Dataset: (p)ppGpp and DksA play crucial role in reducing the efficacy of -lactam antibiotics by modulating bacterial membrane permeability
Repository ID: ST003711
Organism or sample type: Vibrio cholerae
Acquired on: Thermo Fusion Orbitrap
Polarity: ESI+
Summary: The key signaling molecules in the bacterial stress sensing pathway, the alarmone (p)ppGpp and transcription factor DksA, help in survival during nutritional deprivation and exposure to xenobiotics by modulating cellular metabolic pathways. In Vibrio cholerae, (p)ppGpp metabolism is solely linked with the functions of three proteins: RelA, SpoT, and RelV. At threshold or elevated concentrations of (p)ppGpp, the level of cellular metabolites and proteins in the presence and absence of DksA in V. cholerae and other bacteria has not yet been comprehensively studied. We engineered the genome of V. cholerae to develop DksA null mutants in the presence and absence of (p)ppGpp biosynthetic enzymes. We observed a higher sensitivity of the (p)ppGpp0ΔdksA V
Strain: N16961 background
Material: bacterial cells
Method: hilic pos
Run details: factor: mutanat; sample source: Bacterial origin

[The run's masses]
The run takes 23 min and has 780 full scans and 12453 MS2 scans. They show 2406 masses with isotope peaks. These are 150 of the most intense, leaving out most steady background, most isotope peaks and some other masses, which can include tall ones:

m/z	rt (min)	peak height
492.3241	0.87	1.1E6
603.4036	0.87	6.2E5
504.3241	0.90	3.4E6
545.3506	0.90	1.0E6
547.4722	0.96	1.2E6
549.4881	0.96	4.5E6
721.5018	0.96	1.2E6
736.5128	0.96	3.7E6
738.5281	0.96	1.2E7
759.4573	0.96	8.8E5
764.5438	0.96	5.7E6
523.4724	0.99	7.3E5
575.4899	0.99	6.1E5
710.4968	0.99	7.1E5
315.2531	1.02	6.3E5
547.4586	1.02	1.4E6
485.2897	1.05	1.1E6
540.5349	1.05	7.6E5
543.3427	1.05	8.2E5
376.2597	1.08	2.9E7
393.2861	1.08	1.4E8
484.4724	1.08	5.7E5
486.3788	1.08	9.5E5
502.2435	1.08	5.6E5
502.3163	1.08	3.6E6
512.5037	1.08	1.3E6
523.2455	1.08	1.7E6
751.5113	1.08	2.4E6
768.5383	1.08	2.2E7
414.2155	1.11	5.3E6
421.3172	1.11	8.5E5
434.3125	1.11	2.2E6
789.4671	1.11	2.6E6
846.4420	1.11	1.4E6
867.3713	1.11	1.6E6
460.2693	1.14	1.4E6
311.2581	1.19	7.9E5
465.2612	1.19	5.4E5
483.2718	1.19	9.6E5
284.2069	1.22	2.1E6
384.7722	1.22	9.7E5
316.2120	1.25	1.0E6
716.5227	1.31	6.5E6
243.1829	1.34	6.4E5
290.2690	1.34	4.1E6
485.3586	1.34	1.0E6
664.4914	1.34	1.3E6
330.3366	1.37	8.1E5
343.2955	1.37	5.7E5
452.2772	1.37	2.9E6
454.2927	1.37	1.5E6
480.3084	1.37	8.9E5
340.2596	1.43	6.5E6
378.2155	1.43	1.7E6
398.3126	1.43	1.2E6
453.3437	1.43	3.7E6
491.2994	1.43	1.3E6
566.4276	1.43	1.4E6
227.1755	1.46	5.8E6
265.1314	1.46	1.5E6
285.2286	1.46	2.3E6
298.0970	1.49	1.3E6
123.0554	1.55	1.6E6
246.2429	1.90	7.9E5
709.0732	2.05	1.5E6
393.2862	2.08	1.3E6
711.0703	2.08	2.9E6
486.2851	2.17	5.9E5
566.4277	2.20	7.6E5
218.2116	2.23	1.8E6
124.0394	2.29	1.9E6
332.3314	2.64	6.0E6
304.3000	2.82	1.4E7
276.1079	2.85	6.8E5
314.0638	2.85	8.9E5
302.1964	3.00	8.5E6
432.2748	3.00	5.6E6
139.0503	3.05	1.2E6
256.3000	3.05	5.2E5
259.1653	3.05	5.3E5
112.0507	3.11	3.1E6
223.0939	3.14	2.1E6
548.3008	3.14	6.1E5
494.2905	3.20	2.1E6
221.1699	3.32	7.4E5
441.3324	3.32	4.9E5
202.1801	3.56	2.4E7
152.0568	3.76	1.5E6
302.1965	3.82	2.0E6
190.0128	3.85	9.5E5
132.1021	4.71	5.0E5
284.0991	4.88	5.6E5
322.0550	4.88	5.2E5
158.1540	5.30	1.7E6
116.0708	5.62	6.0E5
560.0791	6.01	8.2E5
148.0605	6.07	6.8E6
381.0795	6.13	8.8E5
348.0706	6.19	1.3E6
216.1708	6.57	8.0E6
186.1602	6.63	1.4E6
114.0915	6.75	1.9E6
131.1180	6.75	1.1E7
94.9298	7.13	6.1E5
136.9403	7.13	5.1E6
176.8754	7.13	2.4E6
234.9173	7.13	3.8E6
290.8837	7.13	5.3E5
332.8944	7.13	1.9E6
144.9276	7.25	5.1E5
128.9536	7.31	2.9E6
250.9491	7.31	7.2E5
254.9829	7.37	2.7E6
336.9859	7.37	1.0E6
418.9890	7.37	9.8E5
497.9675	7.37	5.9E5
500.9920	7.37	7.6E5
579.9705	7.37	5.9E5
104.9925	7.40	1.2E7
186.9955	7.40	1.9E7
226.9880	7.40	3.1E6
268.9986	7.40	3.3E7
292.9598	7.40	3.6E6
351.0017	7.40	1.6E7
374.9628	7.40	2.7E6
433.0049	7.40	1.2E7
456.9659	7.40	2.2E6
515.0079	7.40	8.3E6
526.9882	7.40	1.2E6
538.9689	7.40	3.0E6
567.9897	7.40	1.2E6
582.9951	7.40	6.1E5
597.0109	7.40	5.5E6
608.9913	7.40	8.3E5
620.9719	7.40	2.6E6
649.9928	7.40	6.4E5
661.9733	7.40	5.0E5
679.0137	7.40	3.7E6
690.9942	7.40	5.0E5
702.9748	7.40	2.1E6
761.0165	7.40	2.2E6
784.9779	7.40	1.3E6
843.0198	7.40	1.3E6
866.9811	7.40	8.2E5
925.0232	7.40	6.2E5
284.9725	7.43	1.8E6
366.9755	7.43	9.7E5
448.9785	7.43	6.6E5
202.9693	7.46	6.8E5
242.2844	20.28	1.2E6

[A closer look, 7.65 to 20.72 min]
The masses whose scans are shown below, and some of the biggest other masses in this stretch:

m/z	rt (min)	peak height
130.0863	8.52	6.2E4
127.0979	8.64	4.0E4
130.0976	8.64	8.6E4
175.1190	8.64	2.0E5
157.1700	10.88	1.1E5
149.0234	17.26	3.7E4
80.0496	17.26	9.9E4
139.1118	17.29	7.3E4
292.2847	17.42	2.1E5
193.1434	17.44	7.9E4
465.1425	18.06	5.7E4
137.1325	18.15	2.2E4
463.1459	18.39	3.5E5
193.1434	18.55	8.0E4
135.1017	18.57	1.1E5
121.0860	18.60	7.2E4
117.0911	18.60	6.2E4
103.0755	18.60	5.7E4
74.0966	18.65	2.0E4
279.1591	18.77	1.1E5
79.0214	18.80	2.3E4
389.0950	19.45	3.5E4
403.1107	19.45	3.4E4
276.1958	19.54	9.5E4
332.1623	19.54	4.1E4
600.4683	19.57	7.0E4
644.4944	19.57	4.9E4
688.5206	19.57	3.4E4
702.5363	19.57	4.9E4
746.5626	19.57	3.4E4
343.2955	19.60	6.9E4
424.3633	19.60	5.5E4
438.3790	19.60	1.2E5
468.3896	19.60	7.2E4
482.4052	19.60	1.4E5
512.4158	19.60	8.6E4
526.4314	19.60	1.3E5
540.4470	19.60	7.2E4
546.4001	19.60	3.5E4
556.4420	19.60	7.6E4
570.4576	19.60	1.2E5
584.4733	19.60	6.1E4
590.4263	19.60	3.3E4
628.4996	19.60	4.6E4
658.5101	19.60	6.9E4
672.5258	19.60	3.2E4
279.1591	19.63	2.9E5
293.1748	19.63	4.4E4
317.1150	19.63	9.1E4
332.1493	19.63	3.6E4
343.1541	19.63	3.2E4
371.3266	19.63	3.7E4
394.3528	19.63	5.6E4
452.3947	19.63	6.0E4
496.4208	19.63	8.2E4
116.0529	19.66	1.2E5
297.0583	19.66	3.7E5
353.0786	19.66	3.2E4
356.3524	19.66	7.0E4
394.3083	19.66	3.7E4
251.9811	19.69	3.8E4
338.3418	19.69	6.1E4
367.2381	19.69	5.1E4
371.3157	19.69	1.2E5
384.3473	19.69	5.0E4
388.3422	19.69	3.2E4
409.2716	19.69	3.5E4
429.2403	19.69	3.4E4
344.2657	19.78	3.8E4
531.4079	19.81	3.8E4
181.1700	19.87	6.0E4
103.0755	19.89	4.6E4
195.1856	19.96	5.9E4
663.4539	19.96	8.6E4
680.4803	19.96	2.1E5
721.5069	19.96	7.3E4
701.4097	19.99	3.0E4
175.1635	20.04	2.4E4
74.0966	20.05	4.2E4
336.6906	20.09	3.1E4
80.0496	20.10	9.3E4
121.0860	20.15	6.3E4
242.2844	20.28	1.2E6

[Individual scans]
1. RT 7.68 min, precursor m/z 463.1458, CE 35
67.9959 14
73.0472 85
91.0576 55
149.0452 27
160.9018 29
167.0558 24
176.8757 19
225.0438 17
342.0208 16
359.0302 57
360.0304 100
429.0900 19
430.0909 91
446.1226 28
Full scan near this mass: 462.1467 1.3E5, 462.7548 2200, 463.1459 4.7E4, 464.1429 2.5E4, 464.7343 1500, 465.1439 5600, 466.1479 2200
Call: Reads as siloxane background ion. (p = 0.95)

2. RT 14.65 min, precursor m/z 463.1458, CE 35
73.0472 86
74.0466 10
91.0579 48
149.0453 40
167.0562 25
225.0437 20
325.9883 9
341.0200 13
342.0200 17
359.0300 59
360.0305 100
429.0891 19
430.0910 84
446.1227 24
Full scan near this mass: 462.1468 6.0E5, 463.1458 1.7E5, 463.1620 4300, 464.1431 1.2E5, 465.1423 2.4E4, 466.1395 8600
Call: Reads as siloxane background ion. (p = 0.95)

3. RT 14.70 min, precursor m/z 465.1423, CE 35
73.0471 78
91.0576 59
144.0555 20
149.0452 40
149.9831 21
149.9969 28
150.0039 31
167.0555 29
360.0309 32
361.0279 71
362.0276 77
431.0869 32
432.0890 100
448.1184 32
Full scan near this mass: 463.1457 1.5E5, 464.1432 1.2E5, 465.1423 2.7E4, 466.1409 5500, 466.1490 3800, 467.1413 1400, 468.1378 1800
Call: Reads as metal adduct ion. (p = 0.81)

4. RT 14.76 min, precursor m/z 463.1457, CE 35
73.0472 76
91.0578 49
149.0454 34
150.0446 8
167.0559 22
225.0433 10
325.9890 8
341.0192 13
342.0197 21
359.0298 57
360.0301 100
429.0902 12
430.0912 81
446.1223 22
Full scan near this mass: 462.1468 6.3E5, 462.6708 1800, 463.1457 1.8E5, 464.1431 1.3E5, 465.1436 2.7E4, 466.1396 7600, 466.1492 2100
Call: Reads as siloxane background ion. (p = 0.95)

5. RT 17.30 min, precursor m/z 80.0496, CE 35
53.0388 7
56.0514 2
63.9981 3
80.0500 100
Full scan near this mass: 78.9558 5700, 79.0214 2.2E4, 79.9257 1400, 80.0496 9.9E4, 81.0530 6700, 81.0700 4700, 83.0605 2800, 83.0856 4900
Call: The ion is C5H6N+. (p = 0.99).
Fragment ions: 53.0388 C4H5+ (HCN lost); 80.0500 C5H6N+ precursor

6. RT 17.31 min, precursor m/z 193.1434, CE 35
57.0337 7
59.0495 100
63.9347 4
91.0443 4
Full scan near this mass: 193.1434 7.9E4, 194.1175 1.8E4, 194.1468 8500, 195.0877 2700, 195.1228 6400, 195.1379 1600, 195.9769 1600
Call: The ion is C9H21O4+. (p = 0.93).
Fragment ions: 57.0337 C3H5O+; 59.0495 C3H7O+

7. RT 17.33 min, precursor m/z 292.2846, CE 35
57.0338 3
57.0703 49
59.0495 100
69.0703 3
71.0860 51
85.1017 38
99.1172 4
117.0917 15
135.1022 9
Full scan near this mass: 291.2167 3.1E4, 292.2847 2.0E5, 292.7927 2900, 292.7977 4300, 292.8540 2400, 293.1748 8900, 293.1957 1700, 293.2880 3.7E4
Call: C16H38NO3+; most likely C16H34O3 as [M+NH4]+. No structure assigned. (p = 0.95).
Fragment ions: 57.0703 C4H9+; 59.0495 C3H7O+; 71.0860 C5H11+; 85.1017 C6H13+; 99.1172 C7H15+; 117.0917 C6H13O2+; 135.1022 C6H15O3+

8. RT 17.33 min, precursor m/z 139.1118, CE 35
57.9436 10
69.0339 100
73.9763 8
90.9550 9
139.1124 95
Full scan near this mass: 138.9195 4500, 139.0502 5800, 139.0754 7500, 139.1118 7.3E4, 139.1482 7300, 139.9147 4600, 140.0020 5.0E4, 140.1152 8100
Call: The ion is C9H15O+. (p = 1.00).
Chance of each structure for C9H14O [M+H]+: Isophorone, CC1=CC(=O)CC(C)(C)C1, p=37%; other, p=63%
Fragment ions: 69.0339 C4H5O+ (C5H10 lost); 139.1124 C9H15O+ precursor

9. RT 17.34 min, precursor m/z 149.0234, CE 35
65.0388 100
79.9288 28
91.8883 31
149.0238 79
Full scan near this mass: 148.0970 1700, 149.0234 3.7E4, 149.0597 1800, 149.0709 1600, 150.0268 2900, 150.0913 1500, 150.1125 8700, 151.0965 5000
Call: The ion is C8H5O3+. (p = 0.96).
Fragment ions: 65.0388 C5H5+ (C3O3 lost); 149.0238 C8H5O3+ precursor

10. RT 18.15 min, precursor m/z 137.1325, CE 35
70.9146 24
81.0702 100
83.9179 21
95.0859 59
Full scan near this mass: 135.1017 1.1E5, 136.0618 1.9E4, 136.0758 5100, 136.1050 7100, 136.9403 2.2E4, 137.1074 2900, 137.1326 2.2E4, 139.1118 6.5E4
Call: The ion is C10H17+. (p = 1.00).
Fragment ions: 81.0702 C6H9+ (C4H8 lost); 95.0859 C7H11+ (C3H6 lost)

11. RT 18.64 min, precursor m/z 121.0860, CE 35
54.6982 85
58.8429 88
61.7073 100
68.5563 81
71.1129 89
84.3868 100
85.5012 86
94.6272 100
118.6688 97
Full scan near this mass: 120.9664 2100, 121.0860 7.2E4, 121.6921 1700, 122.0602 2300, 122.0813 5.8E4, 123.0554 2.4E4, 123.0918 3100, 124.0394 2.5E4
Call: Best ion formula, uncertain: C5H13O3+. A better scan would help confirm this. Much of the strong signal is not assigned to this ion.

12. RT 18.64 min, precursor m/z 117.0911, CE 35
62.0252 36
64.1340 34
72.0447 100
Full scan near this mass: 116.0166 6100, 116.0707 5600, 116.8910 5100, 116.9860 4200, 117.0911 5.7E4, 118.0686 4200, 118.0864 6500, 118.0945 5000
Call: The ion is C6H13O2+. A better scan would help confirm this. Much of the strong signal is not assigned to this ion.

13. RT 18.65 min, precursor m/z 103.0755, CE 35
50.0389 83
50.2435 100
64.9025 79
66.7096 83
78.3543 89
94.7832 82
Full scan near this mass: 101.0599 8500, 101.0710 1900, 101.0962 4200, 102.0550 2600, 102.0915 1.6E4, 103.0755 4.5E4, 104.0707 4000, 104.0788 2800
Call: The ion is C5H11O2+. A better scan would help confirm this. Much of the strong signal is not assigned to this ion.

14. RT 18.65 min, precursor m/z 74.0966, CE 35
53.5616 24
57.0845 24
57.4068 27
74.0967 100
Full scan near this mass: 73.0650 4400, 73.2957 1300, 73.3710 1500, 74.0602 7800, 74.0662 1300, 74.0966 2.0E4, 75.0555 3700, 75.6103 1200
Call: The ion is C4H12N+. A better scan would help confirm this.

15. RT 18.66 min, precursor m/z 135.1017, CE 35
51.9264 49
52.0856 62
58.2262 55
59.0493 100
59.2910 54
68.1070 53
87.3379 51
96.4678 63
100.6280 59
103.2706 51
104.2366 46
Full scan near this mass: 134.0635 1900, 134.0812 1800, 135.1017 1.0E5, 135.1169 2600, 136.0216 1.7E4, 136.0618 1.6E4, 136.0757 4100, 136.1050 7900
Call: The ion is C6H15O3+. A better scan would help confirm this. Much of the strong signal is not assigned to this ion.

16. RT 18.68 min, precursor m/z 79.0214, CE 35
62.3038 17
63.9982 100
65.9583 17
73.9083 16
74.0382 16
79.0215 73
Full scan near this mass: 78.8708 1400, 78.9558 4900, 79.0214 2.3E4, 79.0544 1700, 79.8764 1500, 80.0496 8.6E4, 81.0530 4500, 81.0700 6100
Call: C2H7OS+; most likely C2H6OS as [M+H]+. No structure assigned. (p = 0.81).
Chance of each structure for C2H6OS [M+H]+: Dimethyl sulfoxide, C[S+](C)[O-], p=43%; 2-Mercaptoethanol, OCCS, p=13%; methoxymethanethiol, COCS, p=5%; other, p=39%

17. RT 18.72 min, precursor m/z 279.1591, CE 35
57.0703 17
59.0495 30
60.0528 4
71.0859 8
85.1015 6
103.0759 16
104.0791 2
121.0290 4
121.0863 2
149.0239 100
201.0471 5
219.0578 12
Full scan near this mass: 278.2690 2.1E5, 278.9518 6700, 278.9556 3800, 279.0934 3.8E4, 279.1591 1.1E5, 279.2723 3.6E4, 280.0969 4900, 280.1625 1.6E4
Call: C16H23O4+; most likely C16H22O4 as [M+H]+. No structure assigned. (p = 0.84).
Chance of each structure for C16H22O4 [M+H]+: Octyl hydrogen phthalate, CCCCCCCCOC(=O)c1ccccc1C(=O)O, p=16%; Diisobutyl phthalate, CC(C)COC(=O)c1ccccc1C(=O)OCC(C)C, p=7%; Dibutyl phthalate, CCCCOC(=O)c1ccccc1C(=O)OCCCC, p=7%; other, p=70%
Fragment ions: 57.0703 C4H9+; 59.0495 C3H7O+; 71.0859 C5H11+; 85.1015 C6H13+; 103.0759 C5H11O2+; 149.0239 C8H5O3+

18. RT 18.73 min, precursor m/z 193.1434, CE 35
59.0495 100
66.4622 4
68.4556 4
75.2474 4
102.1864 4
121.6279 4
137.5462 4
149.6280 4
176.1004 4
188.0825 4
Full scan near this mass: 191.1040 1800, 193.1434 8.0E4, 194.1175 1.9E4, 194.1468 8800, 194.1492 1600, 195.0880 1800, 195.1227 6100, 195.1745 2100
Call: The ion is C9H21O4+. (p = 0.91).
Fragment ions: 59.0495 C3H7O+

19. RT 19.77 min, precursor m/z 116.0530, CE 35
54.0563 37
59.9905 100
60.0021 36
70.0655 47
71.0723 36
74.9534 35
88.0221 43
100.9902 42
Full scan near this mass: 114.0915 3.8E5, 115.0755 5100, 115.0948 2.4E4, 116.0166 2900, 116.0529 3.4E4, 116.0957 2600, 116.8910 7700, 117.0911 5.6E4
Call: C5H10NS+; most likely C5H9NS as [M+H]+. No structure assigned. (p = 0.96).
Chance of each structure for C5H9NS [M+H]+: Butyl isothiocyanate, CCCCN=C=S, p=44%; 2-isothiocyanatobutane, CCC(C)N=C=S, p=14%; Isobutyl isothiocyanate, CC(C)CN=C=S, p=8%; other, p=34%
Fragment ions: 59.9905 CH2NS+ (C4H8 lost); 70.0655 C4H8N+ (CH2S lost); 88.0221 C3H6NS+ (C2H4 lost)

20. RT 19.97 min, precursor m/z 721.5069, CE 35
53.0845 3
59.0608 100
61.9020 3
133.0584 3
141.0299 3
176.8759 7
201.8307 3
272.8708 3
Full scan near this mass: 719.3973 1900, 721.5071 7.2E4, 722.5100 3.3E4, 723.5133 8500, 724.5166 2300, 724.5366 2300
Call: The ion is C44H70N2O4P+. Another ion of the same compound would help confirm this. (p = 0.92).
Fragment ions: 59.0608 C2H7N2+

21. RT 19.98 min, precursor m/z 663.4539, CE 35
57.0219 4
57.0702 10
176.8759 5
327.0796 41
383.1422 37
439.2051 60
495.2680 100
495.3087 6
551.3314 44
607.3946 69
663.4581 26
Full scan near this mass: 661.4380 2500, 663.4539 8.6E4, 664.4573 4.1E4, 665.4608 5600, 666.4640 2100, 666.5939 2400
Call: Formula C42H63O4P, ion [M+H]+. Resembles Tris(2,4-di-tert-butylphenyl)phosphate (CC(C)(C)c1cc(C(C)(C)C)ccc1OP(=O)(Oc1ccc(C(C)(C)C)cc1C(C)(C)C)Oc1ccc(C(C)(C)C)cc1C(C)(C)C) but not peak for peak; possibly an isomer.
Fragment ions: 383.1422 C22H24O4P+; 439.2051 C26H32O4P+; 495.2680 C30H40O4P+; 551.3314 C34H48O4P+; 607.3946 C38H56O4P+ (C4H8 lost); 663.4581 C42H64O4P+ precursor

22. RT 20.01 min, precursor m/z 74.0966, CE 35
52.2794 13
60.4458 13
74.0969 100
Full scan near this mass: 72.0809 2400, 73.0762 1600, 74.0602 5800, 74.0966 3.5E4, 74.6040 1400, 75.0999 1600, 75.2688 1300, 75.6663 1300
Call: The ion is C4H12N+. A better scan would help confirm this.

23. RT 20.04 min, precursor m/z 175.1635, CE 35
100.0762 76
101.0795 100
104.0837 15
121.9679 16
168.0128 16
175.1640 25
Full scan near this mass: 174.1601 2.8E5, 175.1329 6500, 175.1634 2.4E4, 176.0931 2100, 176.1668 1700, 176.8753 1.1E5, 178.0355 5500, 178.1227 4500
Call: The ion is C8H20N3O+. The selected precursor is its M+1 isotope peak.

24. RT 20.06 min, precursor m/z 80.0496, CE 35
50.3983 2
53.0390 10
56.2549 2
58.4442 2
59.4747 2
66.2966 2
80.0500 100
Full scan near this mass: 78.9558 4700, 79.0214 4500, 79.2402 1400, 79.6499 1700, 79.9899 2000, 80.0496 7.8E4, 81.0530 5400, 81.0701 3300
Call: The ion is C5H6N+. A better scan would help confirm this.

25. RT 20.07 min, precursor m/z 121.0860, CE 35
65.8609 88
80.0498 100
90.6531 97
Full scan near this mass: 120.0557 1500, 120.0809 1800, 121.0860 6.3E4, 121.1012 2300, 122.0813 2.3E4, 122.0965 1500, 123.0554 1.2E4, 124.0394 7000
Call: Best ion formula, uncertain: C5H13O3+. A better scan would help confirm this. Much of the strong signal is not assigned to this ion.

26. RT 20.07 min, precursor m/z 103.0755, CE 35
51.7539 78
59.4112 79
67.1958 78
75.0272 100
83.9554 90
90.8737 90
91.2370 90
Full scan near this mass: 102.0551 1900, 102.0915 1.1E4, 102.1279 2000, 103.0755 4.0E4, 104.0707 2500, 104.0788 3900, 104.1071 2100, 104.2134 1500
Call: C5H11O2+; most likely C5H10O2 as [M+H]+. No structure assigned. Much of the strong signal is not assigned to this ion.

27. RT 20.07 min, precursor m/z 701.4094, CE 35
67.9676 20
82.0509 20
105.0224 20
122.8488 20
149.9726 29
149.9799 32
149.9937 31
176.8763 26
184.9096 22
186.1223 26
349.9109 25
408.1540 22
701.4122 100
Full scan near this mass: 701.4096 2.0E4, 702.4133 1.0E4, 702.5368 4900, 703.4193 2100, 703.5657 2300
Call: Appears at about the same time as scan 21, and together they fit one molecule, C42H63O4P, as [M+H]+ there and [M+K]+ here. That would make the ion C42H63KO4P+.

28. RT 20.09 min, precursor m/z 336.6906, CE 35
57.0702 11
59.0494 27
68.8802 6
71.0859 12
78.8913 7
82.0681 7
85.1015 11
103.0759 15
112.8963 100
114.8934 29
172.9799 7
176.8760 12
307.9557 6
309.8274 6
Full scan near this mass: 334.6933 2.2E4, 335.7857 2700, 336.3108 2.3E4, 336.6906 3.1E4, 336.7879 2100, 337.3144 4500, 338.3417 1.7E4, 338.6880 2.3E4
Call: Reads as inorganic or metal-containing ion. (p = 0.80)

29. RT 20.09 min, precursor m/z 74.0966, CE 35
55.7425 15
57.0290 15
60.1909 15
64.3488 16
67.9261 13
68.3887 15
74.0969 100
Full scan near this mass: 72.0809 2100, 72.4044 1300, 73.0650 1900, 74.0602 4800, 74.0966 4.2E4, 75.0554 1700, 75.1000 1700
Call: The ion is C4H12N+. A better scan would help confirm this.

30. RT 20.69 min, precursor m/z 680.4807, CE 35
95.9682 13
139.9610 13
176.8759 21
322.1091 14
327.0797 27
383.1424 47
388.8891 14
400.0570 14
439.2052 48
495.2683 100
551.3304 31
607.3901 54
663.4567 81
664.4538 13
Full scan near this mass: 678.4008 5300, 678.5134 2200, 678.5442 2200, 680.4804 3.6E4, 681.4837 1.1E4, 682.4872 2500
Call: This mass peaks at the same time as that of scan 21, and the two masses fit one molecule, C42H63O4P, as [M+H]+ there and [M+NH4]+ here. That would make the ion C42H67NO4P+.
Fragment ions: 327.0797 C18H16O4P+; 383.1424 C22H24O4P+; 439.2052 C26H32O4P+; 495.2683 C30H40O4P+; 551.3304 C34H48O4P+; 663.4567 C42H64O4P+ (NH3 lost); 664.4538 C41H63NO4P+ (CH4 lost)

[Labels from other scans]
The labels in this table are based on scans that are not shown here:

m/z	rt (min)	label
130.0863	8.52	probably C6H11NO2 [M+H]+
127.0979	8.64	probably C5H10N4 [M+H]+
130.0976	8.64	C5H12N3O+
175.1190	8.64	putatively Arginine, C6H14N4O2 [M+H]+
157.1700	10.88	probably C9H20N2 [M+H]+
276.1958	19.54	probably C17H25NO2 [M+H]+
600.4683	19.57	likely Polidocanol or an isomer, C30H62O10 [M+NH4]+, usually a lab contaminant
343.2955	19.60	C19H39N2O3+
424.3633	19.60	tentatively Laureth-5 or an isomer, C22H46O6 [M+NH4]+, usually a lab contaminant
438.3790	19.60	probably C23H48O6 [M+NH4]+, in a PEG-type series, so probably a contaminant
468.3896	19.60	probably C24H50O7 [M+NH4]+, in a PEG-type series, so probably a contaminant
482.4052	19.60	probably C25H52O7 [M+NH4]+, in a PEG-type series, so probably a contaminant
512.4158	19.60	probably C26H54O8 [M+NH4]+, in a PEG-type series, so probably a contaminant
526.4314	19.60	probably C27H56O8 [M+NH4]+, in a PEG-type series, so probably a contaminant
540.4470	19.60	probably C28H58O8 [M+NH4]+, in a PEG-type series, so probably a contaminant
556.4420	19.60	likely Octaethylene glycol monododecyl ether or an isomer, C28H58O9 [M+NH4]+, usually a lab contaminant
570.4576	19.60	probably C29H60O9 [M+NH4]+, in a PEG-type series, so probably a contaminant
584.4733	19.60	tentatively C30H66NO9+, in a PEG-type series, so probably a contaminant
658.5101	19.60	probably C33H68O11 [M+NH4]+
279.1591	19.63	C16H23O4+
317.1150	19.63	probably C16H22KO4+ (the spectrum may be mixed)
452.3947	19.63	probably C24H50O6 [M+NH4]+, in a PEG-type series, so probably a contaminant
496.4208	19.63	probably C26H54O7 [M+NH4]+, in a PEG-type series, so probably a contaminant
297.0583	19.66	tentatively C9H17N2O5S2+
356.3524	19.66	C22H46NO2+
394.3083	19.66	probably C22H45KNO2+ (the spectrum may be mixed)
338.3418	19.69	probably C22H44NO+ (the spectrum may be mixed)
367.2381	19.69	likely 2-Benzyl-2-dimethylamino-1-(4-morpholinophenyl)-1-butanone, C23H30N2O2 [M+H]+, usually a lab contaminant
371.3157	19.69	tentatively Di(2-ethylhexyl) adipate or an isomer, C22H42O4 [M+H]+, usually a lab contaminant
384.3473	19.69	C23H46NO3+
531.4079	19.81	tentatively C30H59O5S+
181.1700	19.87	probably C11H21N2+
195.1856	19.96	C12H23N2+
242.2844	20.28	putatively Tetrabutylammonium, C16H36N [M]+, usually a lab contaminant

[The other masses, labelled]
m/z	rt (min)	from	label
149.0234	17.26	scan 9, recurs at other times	C8H5O3+ (perhaps background, or a peak's tail)
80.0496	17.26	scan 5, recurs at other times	C5H6N+ (perhaps background, or a peak's tail)
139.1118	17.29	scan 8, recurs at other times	C9H15O+ (perhaps background, or a peak's tail)
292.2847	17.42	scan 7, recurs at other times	probably C16H34O3 [M+NH4]+ (perhaps background, or a peak's tail)
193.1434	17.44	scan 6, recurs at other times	C9H21O4+ (perhaps background, or a peak's tail)
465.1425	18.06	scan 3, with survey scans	probably an isotope peak of 462.1469
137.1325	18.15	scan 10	C10H17+
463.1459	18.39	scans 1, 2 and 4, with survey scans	probably an isotope peak of 462.1469
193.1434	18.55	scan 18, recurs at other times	C9H21O4+ (perhaps background, or a peak's tail)
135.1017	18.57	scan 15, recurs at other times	probably C6H15O3+ (the spectrum may be mixed) (perhaps background, or a peak's tail)
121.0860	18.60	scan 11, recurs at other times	tentatively C5H13O3+ (the spectrum may be mixed) (perhaps background, or a peak's tail)
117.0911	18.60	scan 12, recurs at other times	probably C6H13O2+ (the spectrum may be mixed) (perhaps background, or a peak's tail)
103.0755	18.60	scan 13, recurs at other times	probably C5H11O2+ (the spectrum may be mixed) (perhaps background, or a peak's tail)
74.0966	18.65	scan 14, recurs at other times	probably C4H12N+ (perhaps background, or a peak's tail)
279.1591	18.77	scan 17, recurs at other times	probably C16H22O4 [M+H]+ (perhaps background, or a peak's tail)
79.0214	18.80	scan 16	probably C2H6OS [M+H]+
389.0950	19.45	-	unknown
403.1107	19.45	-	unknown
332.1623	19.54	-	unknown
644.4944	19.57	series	likely a PEG-type polymer or detergent, one of a series 44.026 Da apart in neutral mass
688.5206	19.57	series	likely a PEG-type polymer or detergent, one of a series 44.026 Da apart in neutral mass
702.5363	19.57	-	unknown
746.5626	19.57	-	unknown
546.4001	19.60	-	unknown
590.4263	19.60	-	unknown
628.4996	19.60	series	likely a PEG-type polymer or detergent, one of a series 44.026 Da apart in neutral mass
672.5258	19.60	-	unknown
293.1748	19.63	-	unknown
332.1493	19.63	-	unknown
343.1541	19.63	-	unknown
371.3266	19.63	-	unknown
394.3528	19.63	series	likely a PEG-type polymer or detergent, one of a series 44.026 Da apart in neutral mass
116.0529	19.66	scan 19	probably C5H9NS [M+H]+
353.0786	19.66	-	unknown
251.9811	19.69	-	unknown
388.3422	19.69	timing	probably [M+NH4]+ of the molecule that gives 371.3157 (tentatively Di(2-ethylhexyl) adipate or an isomer), usually a lab contaminant
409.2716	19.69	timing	probably [M+K]+ of the molecule that gives 371.3157 (tentatively Di(2-ethylhexyl) adipate or an isomer), usually a lab contaminant
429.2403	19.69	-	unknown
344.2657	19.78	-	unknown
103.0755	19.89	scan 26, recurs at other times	probably C5H10O2 [M+H]+ (the spectrum may be mixed) (perhaps background, or a peak's tail)
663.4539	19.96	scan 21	tentatively Tris(2,4-di-tert-butylphenyl)phosphate or an isomer, C42H63O4P [M+H]+, usually a lab contaminant
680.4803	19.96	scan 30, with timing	probably [M+NH4]+ of the molecule that gives 663.4539 (tentatively Tris(2,4-di-tert-butylphenyl)phosphate or an isomer), usually a lab contaminant
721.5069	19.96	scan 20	probably C44H70N2O4P+
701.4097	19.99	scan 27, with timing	probably [M+K]+ of the molecule that gives 663.4539 (tentatively Tris(2,4-di-tert-butylphenyl)phosphate or an isomer), usually a lab contaminant
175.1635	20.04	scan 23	perhaps an isotope peak of C8H20N3O+
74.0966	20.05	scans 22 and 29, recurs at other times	probably C4H12N+ (perhaps background, or a peak's tail)
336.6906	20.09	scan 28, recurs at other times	probably an inorganic or metal-containing ion (perhaps background, or a peak's tail)
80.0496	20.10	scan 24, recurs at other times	probably C5H6N+ (perhaps background, or a peak's tail)
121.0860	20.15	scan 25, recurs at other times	tentatively C5H13O3+ (the spectrum may be mixed) (perhaps background, or a peak's tail)

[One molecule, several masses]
- At 19.69 min, 3 masses probably come from one molecule, tentatively Di(2-ethylhexyl) adipate or an isomer (C22H42O4), usually a lab contaminant: 371.3157 [M+H]+, 388.3422 [M+NH4]+ and 409.2716 [M+K]+.
- At 19.96 min, 3 masses probably come from one molecule, tentatively Tris(2,4-di-tert-butylphenyl)phosphate or an isomer (C42H63O4P), usually a lab contaminant: 663.4539 [M+H]+, 680.4803 [M+NH4]+ and 701.4097 [M+K]+.